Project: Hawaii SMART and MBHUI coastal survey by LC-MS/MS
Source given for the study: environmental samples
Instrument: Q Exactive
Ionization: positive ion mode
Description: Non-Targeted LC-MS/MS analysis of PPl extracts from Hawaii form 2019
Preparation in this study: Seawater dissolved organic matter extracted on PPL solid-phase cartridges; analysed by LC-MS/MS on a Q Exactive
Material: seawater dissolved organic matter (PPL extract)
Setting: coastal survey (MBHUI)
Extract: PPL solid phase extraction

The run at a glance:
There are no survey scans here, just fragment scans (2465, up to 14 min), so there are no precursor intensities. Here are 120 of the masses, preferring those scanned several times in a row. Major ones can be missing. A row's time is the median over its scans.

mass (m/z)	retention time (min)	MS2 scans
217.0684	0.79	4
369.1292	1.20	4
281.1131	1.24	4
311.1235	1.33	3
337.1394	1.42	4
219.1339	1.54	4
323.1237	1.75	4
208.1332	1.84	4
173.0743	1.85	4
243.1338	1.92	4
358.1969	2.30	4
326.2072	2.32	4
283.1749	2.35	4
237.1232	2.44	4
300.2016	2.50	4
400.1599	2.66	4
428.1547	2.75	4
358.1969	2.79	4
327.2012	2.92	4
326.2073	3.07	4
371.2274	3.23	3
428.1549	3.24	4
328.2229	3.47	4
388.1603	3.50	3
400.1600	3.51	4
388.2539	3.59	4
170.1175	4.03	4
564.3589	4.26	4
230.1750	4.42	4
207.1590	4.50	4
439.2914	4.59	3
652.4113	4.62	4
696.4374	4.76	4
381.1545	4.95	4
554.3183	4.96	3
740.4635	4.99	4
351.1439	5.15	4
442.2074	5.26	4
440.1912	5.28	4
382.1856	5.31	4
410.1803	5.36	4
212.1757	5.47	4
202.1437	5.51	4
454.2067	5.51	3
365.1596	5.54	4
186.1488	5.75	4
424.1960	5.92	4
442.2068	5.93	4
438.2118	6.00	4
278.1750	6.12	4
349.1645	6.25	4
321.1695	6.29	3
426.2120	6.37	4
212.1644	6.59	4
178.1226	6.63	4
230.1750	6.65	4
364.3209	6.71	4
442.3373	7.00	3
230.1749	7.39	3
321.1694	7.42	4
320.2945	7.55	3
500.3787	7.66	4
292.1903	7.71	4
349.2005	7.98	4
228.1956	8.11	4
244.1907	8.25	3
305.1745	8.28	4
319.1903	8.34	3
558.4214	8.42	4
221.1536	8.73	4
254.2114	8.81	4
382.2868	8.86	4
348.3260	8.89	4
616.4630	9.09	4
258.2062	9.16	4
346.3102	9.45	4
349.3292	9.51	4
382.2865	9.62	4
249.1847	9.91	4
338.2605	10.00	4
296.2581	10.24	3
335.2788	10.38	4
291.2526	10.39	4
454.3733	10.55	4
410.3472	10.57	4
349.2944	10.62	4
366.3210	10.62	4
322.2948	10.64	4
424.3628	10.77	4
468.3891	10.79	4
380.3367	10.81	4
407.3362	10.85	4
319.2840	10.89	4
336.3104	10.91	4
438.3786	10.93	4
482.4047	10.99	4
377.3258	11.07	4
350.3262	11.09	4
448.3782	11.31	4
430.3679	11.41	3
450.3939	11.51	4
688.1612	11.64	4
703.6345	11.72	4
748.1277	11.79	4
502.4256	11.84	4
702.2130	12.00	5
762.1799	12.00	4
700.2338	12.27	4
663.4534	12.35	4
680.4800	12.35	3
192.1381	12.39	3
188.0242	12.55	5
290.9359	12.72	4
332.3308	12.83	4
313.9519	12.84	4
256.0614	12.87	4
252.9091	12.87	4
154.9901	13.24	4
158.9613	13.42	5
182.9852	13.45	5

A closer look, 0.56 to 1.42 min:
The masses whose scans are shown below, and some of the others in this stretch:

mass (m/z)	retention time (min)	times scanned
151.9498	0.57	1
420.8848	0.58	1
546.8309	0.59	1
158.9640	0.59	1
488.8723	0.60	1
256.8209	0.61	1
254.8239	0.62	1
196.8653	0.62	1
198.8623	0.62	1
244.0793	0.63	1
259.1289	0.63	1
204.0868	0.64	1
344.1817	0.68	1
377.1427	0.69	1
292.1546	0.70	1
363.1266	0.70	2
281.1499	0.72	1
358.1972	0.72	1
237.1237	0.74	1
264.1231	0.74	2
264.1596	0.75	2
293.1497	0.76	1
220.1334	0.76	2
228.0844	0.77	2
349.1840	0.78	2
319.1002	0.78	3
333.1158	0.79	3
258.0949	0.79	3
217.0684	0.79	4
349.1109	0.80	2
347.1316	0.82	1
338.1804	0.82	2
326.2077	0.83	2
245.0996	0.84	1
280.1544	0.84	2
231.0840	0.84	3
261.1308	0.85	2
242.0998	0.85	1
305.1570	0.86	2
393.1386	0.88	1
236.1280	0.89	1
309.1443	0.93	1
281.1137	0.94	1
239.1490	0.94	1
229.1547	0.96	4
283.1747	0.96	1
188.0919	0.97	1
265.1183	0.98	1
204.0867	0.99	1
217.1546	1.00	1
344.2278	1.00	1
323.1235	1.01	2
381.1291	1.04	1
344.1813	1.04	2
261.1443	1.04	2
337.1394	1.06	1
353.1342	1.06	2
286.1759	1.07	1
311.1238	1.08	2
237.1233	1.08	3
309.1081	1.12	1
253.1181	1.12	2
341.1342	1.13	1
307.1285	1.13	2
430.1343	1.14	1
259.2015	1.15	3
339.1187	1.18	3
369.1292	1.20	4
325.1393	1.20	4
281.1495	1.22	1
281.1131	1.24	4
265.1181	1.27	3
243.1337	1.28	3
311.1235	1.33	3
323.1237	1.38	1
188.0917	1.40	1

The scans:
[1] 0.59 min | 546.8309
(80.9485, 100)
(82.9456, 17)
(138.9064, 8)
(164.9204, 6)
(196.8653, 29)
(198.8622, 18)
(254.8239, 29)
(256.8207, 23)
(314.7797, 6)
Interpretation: Likely inorganic or metal-containing ion.

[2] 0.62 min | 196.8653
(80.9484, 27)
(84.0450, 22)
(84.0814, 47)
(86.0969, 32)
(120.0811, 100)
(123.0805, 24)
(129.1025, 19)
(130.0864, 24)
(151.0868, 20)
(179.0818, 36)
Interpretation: No formula scored well. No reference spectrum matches.

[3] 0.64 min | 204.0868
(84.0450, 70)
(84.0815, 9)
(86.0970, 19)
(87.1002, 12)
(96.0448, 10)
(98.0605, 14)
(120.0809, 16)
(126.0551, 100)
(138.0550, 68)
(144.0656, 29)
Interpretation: Likely N-acetylglucosamine, CC(=O)NC1C(O)OC(CO)C(O)C1O or a close isomer (C8H15NO6, [M+H-H2O]+). Likely class: Organooxygen compounds.
Possible structures for C8H15NO6 [M+H-H2O]+ (probability):
- N-acetylglucosamine, CC(=O)NC1C(O)OC(CO)C(O)C1O, p=44%
- N-Acetyl-D-Mannosamine, CC(=O)NC(C=O)C(O)C(O)C(O)CO, p=5%
- not listed, p=51%
Peaks:
- 84.0450 C4H6NO+ loss of C4H8O4
- 84.0815 C5H10N+ loss of C3H4O5
- 86.0970 C5H12N+ loss of C3H2O5
- 96.0448 C5H6NO+ loss of C3H8O4
- 98.0605 C5H8NO+ loss of C3H6O4
- 126.0551 C6H8NO2+ loss of C2H6O3
- 138.0550 C7H8NO2+
- 144.0656 C6H10NO3+ loss of C2H4O2

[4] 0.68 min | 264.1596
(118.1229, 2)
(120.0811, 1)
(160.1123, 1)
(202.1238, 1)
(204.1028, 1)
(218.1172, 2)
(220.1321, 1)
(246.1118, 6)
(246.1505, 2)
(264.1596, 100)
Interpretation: The ion is C15H22NO3+.
Peaks:
- 118.1229 C6H16NO+ loss of C9H6O2
- 120.0811 C8H10N+ loss of C7H12O3
- 160.1123 C11H14N+ loss of C4H8O3
- 202.1238 C13H16NO+ loss of C2H6O2
- 204.1028 C12H14NO2+ loss of C3H8O
- 218.1172 C13H16NO2+ loss of C2H6O
- 246.1505 C15H20NO2+ loss of H2O
- 264.1596 C15H22NO3+ (precursor)

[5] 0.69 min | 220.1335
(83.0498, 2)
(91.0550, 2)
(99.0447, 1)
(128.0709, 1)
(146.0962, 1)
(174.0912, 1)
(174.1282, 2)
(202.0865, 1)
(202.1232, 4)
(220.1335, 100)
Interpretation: The ion is C13H18NO2+.
Peaks:
- 83.0498 C5H7O+ loss of C8H11NO
- 91.0550 C7H7+ loss of C6H11NO2
- 99.0447 C5H7O2+ loss of C8H11N
- 128.0709 C6H10NO2+ loss of C7H8
- 146.0962 C10H12N+ loss of C3H6O2
- 174.0912 C11H12NO+ loss of C2H6O
- 174.1282 C12H16N+ loss of CH2O2
- 202.1232 C13H16NO+ loss of H2O
- 220.1335 C13H18NO2+ (precursor)

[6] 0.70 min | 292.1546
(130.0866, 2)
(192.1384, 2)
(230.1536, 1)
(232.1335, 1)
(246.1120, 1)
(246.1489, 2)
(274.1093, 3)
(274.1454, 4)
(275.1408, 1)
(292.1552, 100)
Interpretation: The ion is C16H22NO4+.
Peaks:
- 130.0866 C6H12NO2+ loss of C10H10O2
- 192.1384 C12H18NO+ loss of C4H4O3
- 230.1536 C15H20NO+ loss of CH2O3
- 232.1335 C14H18NO2+ loss of C2H4O2
- 246.1489 C15H20NO2+ loss of CH2O2
- 274.1454 C16H20NO3+ loss of H2O
- 292.1552 C16H22NO4+ (precursor)

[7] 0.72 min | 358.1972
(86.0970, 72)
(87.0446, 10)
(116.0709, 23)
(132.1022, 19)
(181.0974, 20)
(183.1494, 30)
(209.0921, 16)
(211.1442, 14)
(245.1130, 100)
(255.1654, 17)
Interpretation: [M+H]+ of C16H27N3O6; a weak lead is Ile-Pro-Glu, CCC(C)C(N)C(=O)N1CCCC1C(=O)NC(CCC(=O)O)C(=O)O or something close to it.
Possible structures for C16H27N3O6 [M+H]+ (probability):
- Ile-Pro-Glu, CCC(C)C(N)C(=O)N1CCCC1C(=O)NC(CCC(=O)O)C(=O)O, p=10%
- Leu-Pro-Glu, CC(C)CC(N)C(=O)N1CCCC1C(=O)NC(CCC(=O)O)C(=O)O, p=10%
- not listed, p=80%
Peaks:
- 86.0970 C5H12N+
- 87.0446 C4H7O2+
- 116.0709 C5H10NO2+
- 132.1022 C6H14NO2+
- 181.0974 C9H13N2O2+ loss of C7H15NO4
- 183.1494 C10H19N2O+ loss of C6H9NO5
- 209.0921 C10H13N2O3+ loss of C6H15NO3
- 211.1442 C11H19N2O2+ loss of C5H9NO4
- 245.1130 C10H17N2O5+ loss of C6H11NO

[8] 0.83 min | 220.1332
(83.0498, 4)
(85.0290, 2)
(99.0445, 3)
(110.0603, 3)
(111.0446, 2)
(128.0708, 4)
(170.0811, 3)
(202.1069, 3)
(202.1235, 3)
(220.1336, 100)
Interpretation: The ion is C13H18NO2+.
Peaks:
- 83.0498 C5H7O+ loss of C8H11NO
- 85.0290 C4H5O2+ loss of C9H13N
- 99.0445 C5H7O2+ loss of C8H11N
- 110.0603 C6H8NO+ loss of C7H10O
- 111.0446 C6H7O2+ loss of C7H11N
- 128.0708 C6H10NO2+ loss of C7H8
- 202.1235 C13H16NO+ loss of H2O
- 220.1336 C13H18NO2+ (precursor)

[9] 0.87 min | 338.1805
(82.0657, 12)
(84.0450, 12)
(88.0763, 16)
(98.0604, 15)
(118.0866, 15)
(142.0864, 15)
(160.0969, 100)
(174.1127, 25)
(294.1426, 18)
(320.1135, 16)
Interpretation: The ion is C14H28NO8+.
Peaks:
- 82.0657 C5H8N+
- 84.0450 C4H6NO+
- 88.0763 C4H10NO+
- 98.0604 C5H8NO+
- 118.0866 C5H12NO2+
- 142.0864 C7H12NO2+ loss of C7H16O6
- 160.0969 C7H14NO3+ loss of C7H14O5
- 174.1127 C8H16NO3+ loss of C6H12O5

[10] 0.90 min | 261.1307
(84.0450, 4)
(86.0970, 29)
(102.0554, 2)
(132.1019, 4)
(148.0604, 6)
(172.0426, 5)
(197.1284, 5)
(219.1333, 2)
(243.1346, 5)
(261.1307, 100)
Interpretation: Small ions: 132.1019 C6H14NO2+, 102.0554 C4H8NO2+. No formula scored well. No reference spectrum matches.

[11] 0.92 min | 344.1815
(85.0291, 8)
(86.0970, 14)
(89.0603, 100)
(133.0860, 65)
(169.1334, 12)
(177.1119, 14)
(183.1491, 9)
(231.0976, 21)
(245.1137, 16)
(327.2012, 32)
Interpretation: Likely formula C15H25N3O6 ([M+H]+, ion C15H26N3O6+).
Peaks:
- 85.0291 C4H5O2+
- 86.0970 C5H12N+
- 89.0603 C4H9O2+
- 133.0860 C6H13O3+
- 169.1334 C9H17N2O+ loss of C6H9NO5
- 177.1119 C8H17O4+ loss of C7H9N3O2
- 183.1491 C10H19N2O+ loss of C5H7NO5
- 231.0976 C9H15N2O5+ loss of C6H11NO
- 245.1137 C10H17N2O5+ loss of C5H9NO

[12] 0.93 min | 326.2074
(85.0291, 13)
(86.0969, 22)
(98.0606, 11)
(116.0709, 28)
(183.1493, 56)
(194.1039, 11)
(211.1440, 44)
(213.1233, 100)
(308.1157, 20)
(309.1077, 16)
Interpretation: [M+H]+ of C16H27N3O4; a weak lead is Ile-Pro-Pro, CCC(C)C(N)C(=O)N1CCCC1C(=O)N1CCCC1C(=O)O or something close to it.
Possible structures for C16H27N3O4 [M+H]+ (probability):
- Ile-Pro-Pro, CCC(C)C(N)C(=O)N1CCCC1C(=O)N1CCCC1C(=O)O, p=12%
- Leu-Pro-Pro, CC(C)CC(N)C(=O)N1CCCC1C(=O)N1CCCC1C(=O)O, p=12%
- not listed, p=76%
Peaks:
- 85.0291 C4H5O2+
- 86.0969 C5H12N+
- 98.0606 C5H8NO+
- 116.0709 C5H10NO2+
- 183.1493 C10H19N2O+ loss of C6H9NO3
- 211.1440 C11H19N2O2+ loss of C5H9NO2
- 213.1233 C10H17N2O3+ loss of C6H11NO

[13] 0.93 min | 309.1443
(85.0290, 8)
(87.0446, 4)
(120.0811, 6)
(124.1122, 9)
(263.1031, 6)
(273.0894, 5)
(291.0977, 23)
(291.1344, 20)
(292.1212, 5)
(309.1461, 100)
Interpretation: Ion formula probably C15H21N2O5+. A better scan would help confirm this.
Peaks:
- 85.0290 C4H5O2+
- 87.0446 C4H7O2+
- 120.0811 C8H10N+ loss of C7H11NO5
- 124.1122 C8H14N+ loss of C7H7NO5
- 263.1031 C13H15N2O4+ loss of C2H6O
- 291.1344 C15H19N2O4+ loss of H2O
- 309.1461 C15H21N2O5+ (precursor)

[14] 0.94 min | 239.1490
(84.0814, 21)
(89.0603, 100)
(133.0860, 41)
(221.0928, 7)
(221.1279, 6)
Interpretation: Small ions: 133.0860 C6H13O3+, 89.0603 C4H9O2+, 84.0814 C5H10N+. No formula scored well. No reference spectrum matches.

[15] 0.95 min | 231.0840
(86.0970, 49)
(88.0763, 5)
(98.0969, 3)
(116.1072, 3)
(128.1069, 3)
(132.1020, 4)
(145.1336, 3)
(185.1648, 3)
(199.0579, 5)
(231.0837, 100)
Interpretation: Likely inorganic or metal-containing ion. A better scan would help confirm this.

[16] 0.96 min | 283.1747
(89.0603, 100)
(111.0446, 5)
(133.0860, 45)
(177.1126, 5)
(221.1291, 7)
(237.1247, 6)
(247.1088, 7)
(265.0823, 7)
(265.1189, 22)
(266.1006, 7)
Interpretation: Candidate ion formulas, none certain: C12H27O7+, score 0.51. Top candidate: [M+H]+ of C12H26O7. Assuming C12H27O7+: fragment formulas: 177.1126 C8H17O4+, 133.0860 C6H13O3+, 111.0446 C6H7O2+, 89.0603 C4H9O2+. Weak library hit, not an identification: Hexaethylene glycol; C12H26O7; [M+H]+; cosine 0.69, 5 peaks.

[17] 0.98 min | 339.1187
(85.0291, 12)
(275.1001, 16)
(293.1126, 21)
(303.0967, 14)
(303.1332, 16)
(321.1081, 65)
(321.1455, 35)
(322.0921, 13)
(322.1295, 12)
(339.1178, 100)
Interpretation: The ion is C15H19N2O7+.
Peaks:
- 85.0291 C4H5O2+
- 275.1001 C11H17NO7+•
- 321.1081 C15H17N2O6+ loss of H2O
- 322.0921 C15H16NO7+ loss of NH3
- 339.1178 C15H19N2O7+ (precursor)

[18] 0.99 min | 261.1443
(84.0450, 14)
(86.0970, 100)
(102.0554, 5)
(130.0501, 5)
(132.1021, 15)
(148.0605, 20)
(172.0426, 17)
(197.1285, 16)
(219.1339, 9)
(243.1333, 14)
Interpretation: [M+H]+ of C11H20N2O5; a weak lead is Isoleucylglutamate, CCC(C)C(N)C(=O)NC(CCC(=O)O)C(=O)O or something close to it.
Peaks:
- 84.0450 C4H6NO+ loss of C7H15NO4
- 86.0970 C5H12N+ loss of C6H9NO5
- 102.0554 C4H8NO2+ loss of C7H13NO3
- 130.0501 C5H8NO3+ loss of C6H13NO2
- 132.1021 C6H14NO2+ loss of C5H7NO3
- 148.0605 C5H10NO4+ loss of C6H11NO
- 197.1285 C10H17N2O2+ loss of CH2O2 + H2O
- 219.1339 C9H19N2O4+ loss of C2H2O

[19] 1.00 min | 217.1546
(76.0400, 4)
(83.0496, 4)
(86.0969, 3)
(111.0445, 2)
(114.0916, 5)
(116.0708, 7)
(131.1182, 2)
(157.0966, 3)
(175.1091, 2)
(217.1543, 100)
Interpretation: Ion formula probably C10H21N2O3+.
Peaks:
- 76.0400 C2H6NO2+ loss of C8H15NO
- 83.0496 C5H7O+ loss of C5H14N2O2
- 86.0969 C5H12N+ loss of C5H9NO3
- 111.0445 C6H7O2+
- 114.0916 C6H12NO+ loss of C4H9NO2
- 116.0708 C5H10NO2+ loss of C5H11NO
- 131.1182 C6H15N2O+ loss of C4H6O2
- 157.0966 C7H13N2O2+ loss of C3H8O
- 175.1091 C7H15N2O3+ loss of C3H6
- 217.1543 C10H21N2O3+ (precursor)

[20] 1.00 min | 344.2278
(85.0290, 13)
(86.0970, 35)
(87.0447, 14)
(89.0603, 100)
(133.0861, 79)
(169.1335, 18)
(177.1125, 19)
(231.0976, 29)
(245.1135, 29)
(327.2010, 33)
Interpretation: Ion formula probably C14H34NO8+.
Peaks:
- 85.0290 C4H5O2+
- 87.0447 C4H7O2+
- 89.0603 C4H9O2+
- 133.0861 C6H13O3+
- 177.1125 C8H17O4+

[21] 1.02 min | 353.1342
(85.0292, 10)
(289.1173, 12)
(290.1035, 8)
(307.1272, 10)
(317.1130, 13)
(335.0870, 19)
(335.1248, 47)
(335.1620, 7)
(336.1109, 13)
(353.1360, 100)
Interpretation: Ion formula probably C16H21N2O7+.
Peaks:
- 85.0292 C4H5O2+
- 289.1173 C12H19NO7+•
- 290.1035 C15H16NO5+ loss of CH5NO2
- 317.1130 C16H17N2O5+ loss of 2 H2O
- 335.1248 C16H19N2O6+ loss of H2O
- 353.1360 C16H21N2O7+ (precursor)

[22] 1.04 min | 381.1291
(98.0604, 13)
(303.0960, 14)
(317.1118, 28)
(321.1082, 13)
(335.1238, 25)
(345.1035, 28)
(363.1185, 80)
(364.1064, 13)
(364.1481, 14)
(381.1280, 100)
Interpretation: Neutral losses: H2O to 363.1185, CH2O2 to 335.1238, C2H4O2 to 321.1082. Small ions: 98.0604 C5H8NO+. No formula scored well. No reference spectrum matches.

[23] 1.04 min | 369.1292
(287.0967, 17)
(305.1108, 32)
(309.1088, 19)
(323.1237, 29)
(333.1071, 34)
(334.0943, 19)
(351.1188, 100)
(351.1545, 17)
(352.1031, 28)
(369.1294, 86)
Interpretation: Neutral losses: NH3 to 352.1031, H2O to 351.1188, H2O + NH3 to 334.0943, CH2O2 to 323.1237. No formula scored well. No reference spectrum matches.

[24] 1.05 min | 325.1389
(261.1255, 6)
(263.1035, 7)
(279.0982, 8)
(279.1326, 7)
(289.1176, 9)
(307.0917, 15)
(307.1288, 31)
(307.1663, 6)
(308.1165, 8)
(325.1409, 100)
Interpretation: Likely formula C15H20N2O6 ([M+H]+, ion C15H21N2O6+).
Peaks:
- 263.1035 C13H15N2O4+ loss of C2H6O2
- 279.0982 C13H15N2O5+ loss of C2H6O
- 307.1288 C15H19N2O5+ loss of H2O
- 325.1409 C15H21N2O6+ (precursor)

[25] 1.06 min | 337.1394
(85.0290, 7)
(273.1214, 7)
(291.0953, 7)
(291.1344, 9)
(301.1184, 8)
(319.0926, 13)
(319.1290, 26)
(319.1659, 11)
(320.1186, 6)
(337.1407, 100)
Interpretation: Likely formula C16H20N2O6 ([M+H]+, ion C16H21N2O6+). A better scan would help confirm this.
Peaks:
- 85.0290 C4H5O2+
- 273.1214 C12H19NO6+•
- 291.1344 C15H19N2O4+ loss of CH2O2
- 301.1184 C16H17N2O4+ loss of 2 H2O
- 319.1290 C16H19N2O5+ loss of H2O
- 337.1407 C16H21N2O6+ (precursor)

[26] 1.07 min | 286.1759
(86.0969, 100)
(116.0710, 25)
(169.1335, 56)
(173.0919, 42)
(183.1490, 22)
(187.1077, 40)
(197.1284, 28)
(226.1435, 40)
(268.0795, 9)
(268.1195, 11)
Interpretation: Small ions: 116.0710 C5H10NO2+, 86.0969 C5H12N+. No formula scored well. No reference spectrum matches.

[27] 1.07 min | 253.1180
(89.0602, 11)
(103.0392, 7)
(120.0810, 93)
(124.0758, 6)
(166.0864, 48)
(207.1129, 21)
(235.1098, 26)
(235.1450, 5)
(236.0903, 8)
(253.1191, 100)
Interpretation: [M+H]+ of C12H16N2O4; a weak lead is Ser-phe, NC(CO)C(=O)NC(Cc1ccccc1)C(=O)O or something close to it. Likely class: Carboxylic acids and derivatives.
Peaks:
- 89.0602 C4H9O2+ loss of C8H8N2O2
- 103.0392 C4H7O3+ loss of C8H10N2O
- 120.0810 C8H10N+ loss of C4H7NO4
- 124.0758 C7H10NO+ loss of C5H7NO3
- 166.0864 C9H12NO2+ loss of C3H5NO2
- 207.1129 C11H15N2O2+ loss of CH2O2
- 253.1191 C12H17N2O4+ (precursor)

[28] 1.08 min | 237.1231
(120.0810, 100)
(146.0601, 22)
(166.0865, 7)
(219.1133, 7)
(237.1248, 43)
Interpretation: Likely formula C12H16N2O3 ([M+H]+, ion C12H17N2O3+).
Possible structures for C12H16N2O3 [M+H]+ (probability):
- 2-(ethylcarbamoylamino)-3-phenylpropanoic acid, CCNC(=O)NC(Cc1ccccc1)C(=O)O, p=14%
- Ala-phe, CC(N)C(=O)NC(Cc1ccccc1)C(=O)O, p=11%
- beta-Ala-Phe, NCCC(=O)NC(Cc1ccccc1)C(=O)O, p=5%
- not listed, p=70%
Peaks:
- 120.0810 C8H10N+ loss of C4H7NO3
- 146.0601 C9H8NO+ loss of C3H9NO2
- 166.0865 C9H12NO2+ loss of C3H5NO
- 219.1133 C12H15N2O2+ loss of H2O
- 237.1248 C12H17N2O3+ (precursor)

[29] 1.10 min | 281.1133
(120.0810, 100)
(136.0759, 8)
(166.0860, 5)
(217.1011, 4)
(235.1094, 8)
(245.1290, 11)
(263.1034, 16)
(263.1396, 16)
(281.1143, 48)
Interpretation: The ion is C13H17N2O5+.
Peaks:
- 120.0810 C8H10N+ loss of C5H7NO5
- 136.0759 C8H10NO+ loss of C5H7NO4
- 166.0860 C9H12NO2+ loss of C4H5NO3
- 263.1034 C13H15N2O4+ loss of H2O
- 281.1143 C13H17N2O5+ (precursor)

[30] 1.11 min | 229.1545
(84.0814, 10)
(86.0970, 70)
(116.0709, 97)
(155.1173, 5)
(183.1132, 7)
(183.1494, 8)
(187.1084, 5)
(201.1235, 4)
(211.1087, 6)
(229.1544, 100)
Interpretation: Likely formula C11H20N2O3 ([M+H]+, ion C11H21N2O3+).
Possible structures for C11H20N2O3 [M+H]+ (probability):
- H-Ile-Pro-OH, CCC(C)C(N)C(=O)N1CCCC1C(=O)O, p=17%
- Leucylproline, CC(C)CC(N)C(=O)N1CCCC1C(=O)O, p=14%
- not listed, p=69%
Peaks:
- 84.0814 C5H10N+ loss of C6H11NO3
- 86.0970 C5H12N+ loss of C6H9NO3
- 116.0709 C5H10NO2+ loss of C6H11NO
- 155.1173 C8H15N2O+ loss of C3H6O2
- 183.1132 C9H15N2O2+ loss of C2H6O
- 183.1494 C10H19N2O+ loss of CH2O2
- 187.1084 C8H15N2O3+ loss of C3H6
- 201.1235 C9H17N2O3+ loss of C2H4
- 229.1544 C11H21N2O3+ (precursor)

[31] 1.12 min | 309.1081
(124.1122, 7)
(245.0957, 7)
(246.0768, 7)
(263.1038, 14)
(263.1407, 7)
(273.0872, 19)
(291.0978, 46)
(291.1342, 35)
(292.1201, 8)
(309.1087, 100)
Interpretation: Likely formula C14H16N2O6 ([M+H]+, ion C14H17N2O6+).
Possible structures for C14H16N2O6 [M+H]+ (probability):
- Indicaxanthin, O=C([O-])C1=CC(=CC=[N+]2CCCC2C(=O)O)CC(C(=O)O)N1, p=10%
- not listed, p=90%
Peaks:
- 124.1122 C8H14N+ loss of C6H3NO6
- 246.0768 C13H12NO4+ loss of CH5NO2
- 263.1038 C13H15N2O4+ loss of CH2O2
- 273.0872 C14H13N2O4+ loss of 2 H2O
- 291.0978 C14H15N2O5+ loss of H2O
- 309.1087 C14H17N2O6+ (precursor)

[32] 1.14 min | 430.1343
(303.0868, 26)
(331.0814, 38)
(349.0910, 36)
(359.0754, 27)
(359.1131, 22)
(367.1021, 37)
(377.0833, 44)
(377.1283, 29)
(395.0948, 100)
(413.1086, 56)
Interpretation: Likely formula C18H20O11 ([M+NH4]+, ion C18H24NO11+).
Peaks:
- 303.0868 C16H15O6+
- 331.0814 C17H15O7+
- 367.1021 C17H19O9+ loss of CH5NO2
- 413.1086 C18H21O11+ loss of NH3

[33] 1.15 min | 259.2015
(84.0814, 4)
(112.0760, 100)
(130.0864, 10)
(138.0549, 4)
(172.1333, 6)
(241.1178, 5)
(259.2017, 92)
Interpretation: The ion is C13H27N2O3+.
Peaks:
- 84.0814 C5H10N+ loss of C8H17NO3
- 112.0760 C6H10NO+ loss of C7H17NO2
- 130.0864 C6H12NO2+ loss of C7H15NO
- 138.0549 C7H8NO2+
- 172.1333 C9H18NO2+ loss of C4H9NO
- 259.2017 C13H27N2O3+ (precursor)

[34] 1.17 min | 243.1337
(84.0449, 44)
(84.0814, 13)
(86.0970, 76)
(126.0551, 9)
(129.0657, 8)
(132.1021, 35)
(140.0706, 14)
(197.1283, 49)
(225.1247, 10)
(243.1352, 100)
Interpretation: The ion is C11H19N2O4+.
Peaks:
- 84.0449 C4H6NO+ loss of C7H13NO3
- 84.0814 C5H10N+ loss of C6H9NO4
- 86.0970 C5H12N+ loss of C6H7NO4
- 126.0551 C6H8NO2+ loss of C5H11NO2
- 129.0657 C5H9N2O2+ loss of C6H10O2
- 132.1021 C6H14NO2+ loss of C5H5NO2
- 140.0706 C7H10NO2+ loss of C4H9NO2
- 197.1283 C10H17N2O2+ loss of CH2O2
- 225.1247 C11H17N2O3+ loss of H2O
- 243.1352 C11H19N2O4+ (precursor)

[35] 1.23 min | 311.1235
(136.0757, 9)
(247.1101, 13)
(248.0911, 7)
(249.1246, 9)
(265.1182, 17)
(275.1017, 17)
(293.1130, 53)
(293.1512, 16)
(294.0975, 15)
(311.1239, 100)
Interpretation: Likely formula C14H18N2O6 ([M+H]+, ion C14H19N2O6+).
Peaks:
- 136.0757 C8H10NO+ loss of C6H9NO5
- 249.1246 C13H17N2O3+ loss of CH2O3
- 265.1182 C13H17N2O4+ loss of CH2O2
- 293.1130 C14H17N2O5+ loss of H2O
- 294.0975 C14H16NO6+ loss of NH3
- 311.1239 C14H19N2O6+ (precursor)

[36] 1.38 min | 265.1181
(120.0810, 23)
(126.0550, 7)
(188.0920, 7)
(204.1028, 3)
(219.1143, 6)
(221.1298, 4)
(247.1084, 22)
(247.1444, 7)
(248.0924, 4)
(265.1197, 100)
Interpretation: The ion is C13H17N2O4+. A better scan would help confirm this.
Peaks:
- 120.0810 C8H10N+ loss of C5H7NO4
- 126.0550 C6H8NO2+ loss of C7H9NO2
- 188.0920 C8H14NO4+ loss of C5H3N
- 204.1028 C12H14NO2+ loss of CH3NO2
- 219.1143 C12H15N2O2+ loss of CH2O2
- 221.1298 C12H17N2O2+ loss of CO2
- 247.1084 C13H15N2O3+ loss of H2O
- 248.0924 C13H14NO4+ loss of NH3
- 265.1197 C13H17N2O4+ (precursor)

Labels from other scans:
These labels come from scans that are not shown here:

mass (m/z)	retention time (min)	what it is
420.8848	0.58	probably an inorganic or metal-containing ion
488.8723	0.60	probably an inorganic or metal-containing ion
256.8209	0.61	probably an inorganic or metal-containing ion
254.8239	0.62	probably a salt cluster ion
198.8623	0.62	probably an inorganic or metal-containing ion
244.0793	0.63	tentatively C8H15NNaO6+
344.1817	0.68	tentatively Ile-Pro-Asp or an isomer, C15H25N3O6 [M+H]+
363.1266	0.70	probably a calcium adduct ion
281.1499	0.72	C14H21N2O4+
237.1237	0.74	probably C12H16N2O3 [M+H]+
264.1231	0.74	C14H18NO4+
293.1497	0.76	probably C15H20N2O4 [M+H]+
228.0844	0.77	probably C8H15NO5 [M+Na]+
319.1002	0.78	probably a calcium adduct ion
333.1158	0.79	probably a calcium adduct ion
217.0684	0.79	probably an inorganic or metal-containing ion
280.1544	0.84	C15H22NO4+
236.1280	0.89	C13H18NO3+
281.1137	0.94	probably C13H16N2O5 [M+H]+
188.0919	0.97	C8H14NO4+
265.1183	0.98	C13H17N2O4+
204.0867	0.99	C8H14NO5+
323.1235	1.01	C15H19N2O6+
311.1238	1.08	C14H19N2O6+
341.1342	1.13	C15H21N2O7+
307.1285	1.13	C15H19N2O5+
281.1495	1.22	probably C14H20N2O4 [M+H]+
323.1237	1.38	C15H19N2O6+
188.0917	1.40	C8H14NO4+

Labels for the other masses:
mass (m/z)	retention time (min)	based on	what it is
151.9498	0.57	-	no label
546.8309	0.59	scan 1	probably an inorganic or metal-containing ion
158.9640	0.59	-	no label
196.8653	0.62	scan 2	no label
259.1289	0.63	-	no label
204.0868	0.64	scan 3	likely N-acetylglucosamine or an isomer, C8H15NO6 [M+H-H2O]+
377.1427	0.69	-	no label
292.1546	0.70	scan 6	C16H22NO4+
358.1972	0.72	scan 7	tentatively Ile-Pro-Glu or an isomer, C16H27N3O6 [M+H]+
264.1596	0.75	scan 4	C15H22NO3+
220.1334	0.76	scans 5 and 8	C13H18NO2+
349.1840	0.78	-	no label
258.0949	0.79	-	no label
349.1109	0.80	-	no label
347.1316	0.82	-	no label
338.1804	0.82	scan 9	C14H28NO8+
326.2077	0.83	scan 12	tentatively Ile-Pro-Pro or an isomer, C16H27N3O4 [M+H]+
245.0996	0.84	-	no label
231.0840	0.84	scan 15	probably an inorganic or metal-containing ion
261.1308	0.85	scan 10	no label
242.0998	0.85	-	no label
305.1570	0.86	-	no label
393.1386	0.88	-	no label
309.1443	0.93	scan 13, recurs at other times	tentatively C15H21N2O5+ (perhaps background, or a peak's tail)
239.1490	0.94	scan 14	no label
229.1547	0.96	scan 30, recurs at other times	probably C11H20N2O3 [M+H]+ (perhaps background, or a peak's tail)
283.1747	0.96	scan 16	no label
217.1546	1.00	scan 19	tentatively C10H21N2O3+
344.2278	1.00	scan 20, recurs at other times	tentatively C14H34NO8+ (perhaps background, or a peak's tail)
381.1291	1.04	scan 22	no label
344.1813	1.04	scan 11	probably C15H25N3O6 [M+H]+
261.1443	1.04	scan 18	tentatively Isoleucylglutamate or an isomer, C11H20N2O5 [M+H]+
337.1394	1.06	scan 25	probably C16H20N2O6 [M+H]+
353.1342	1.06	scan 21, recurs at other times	tentatively C16H21N2O7+ (perhaps background, or a peak's tail)
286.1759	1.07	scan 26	no label
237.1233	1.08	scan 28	probably C12H16N2O3 [M+H]+
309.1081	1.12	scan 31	probably C14H16N2O6 [M+H]+
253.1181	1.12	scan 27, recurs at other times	tentatively Ser-phe or an isomer, C12H16N2O4 [M+H]+ (perhaps background, or a peak's tail)
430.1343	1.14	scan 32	probably C18H20O11 [M+NH4]+
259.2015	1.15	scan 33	C13H27N2O3+
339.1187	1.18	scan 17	C15H19N2O7+
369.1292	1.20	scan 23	no label
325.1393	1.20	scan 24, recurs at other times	probably C15H20N2O6 [M+H]+ (perhaps background, or a peak's tail)
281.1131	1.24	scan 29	C13H17N2O5+
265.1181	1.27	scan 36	probably C13H17N2O4+
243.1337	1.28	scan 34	C11H19N2O4+
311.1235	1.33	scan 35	probably C14H18N2O6 [M+H]+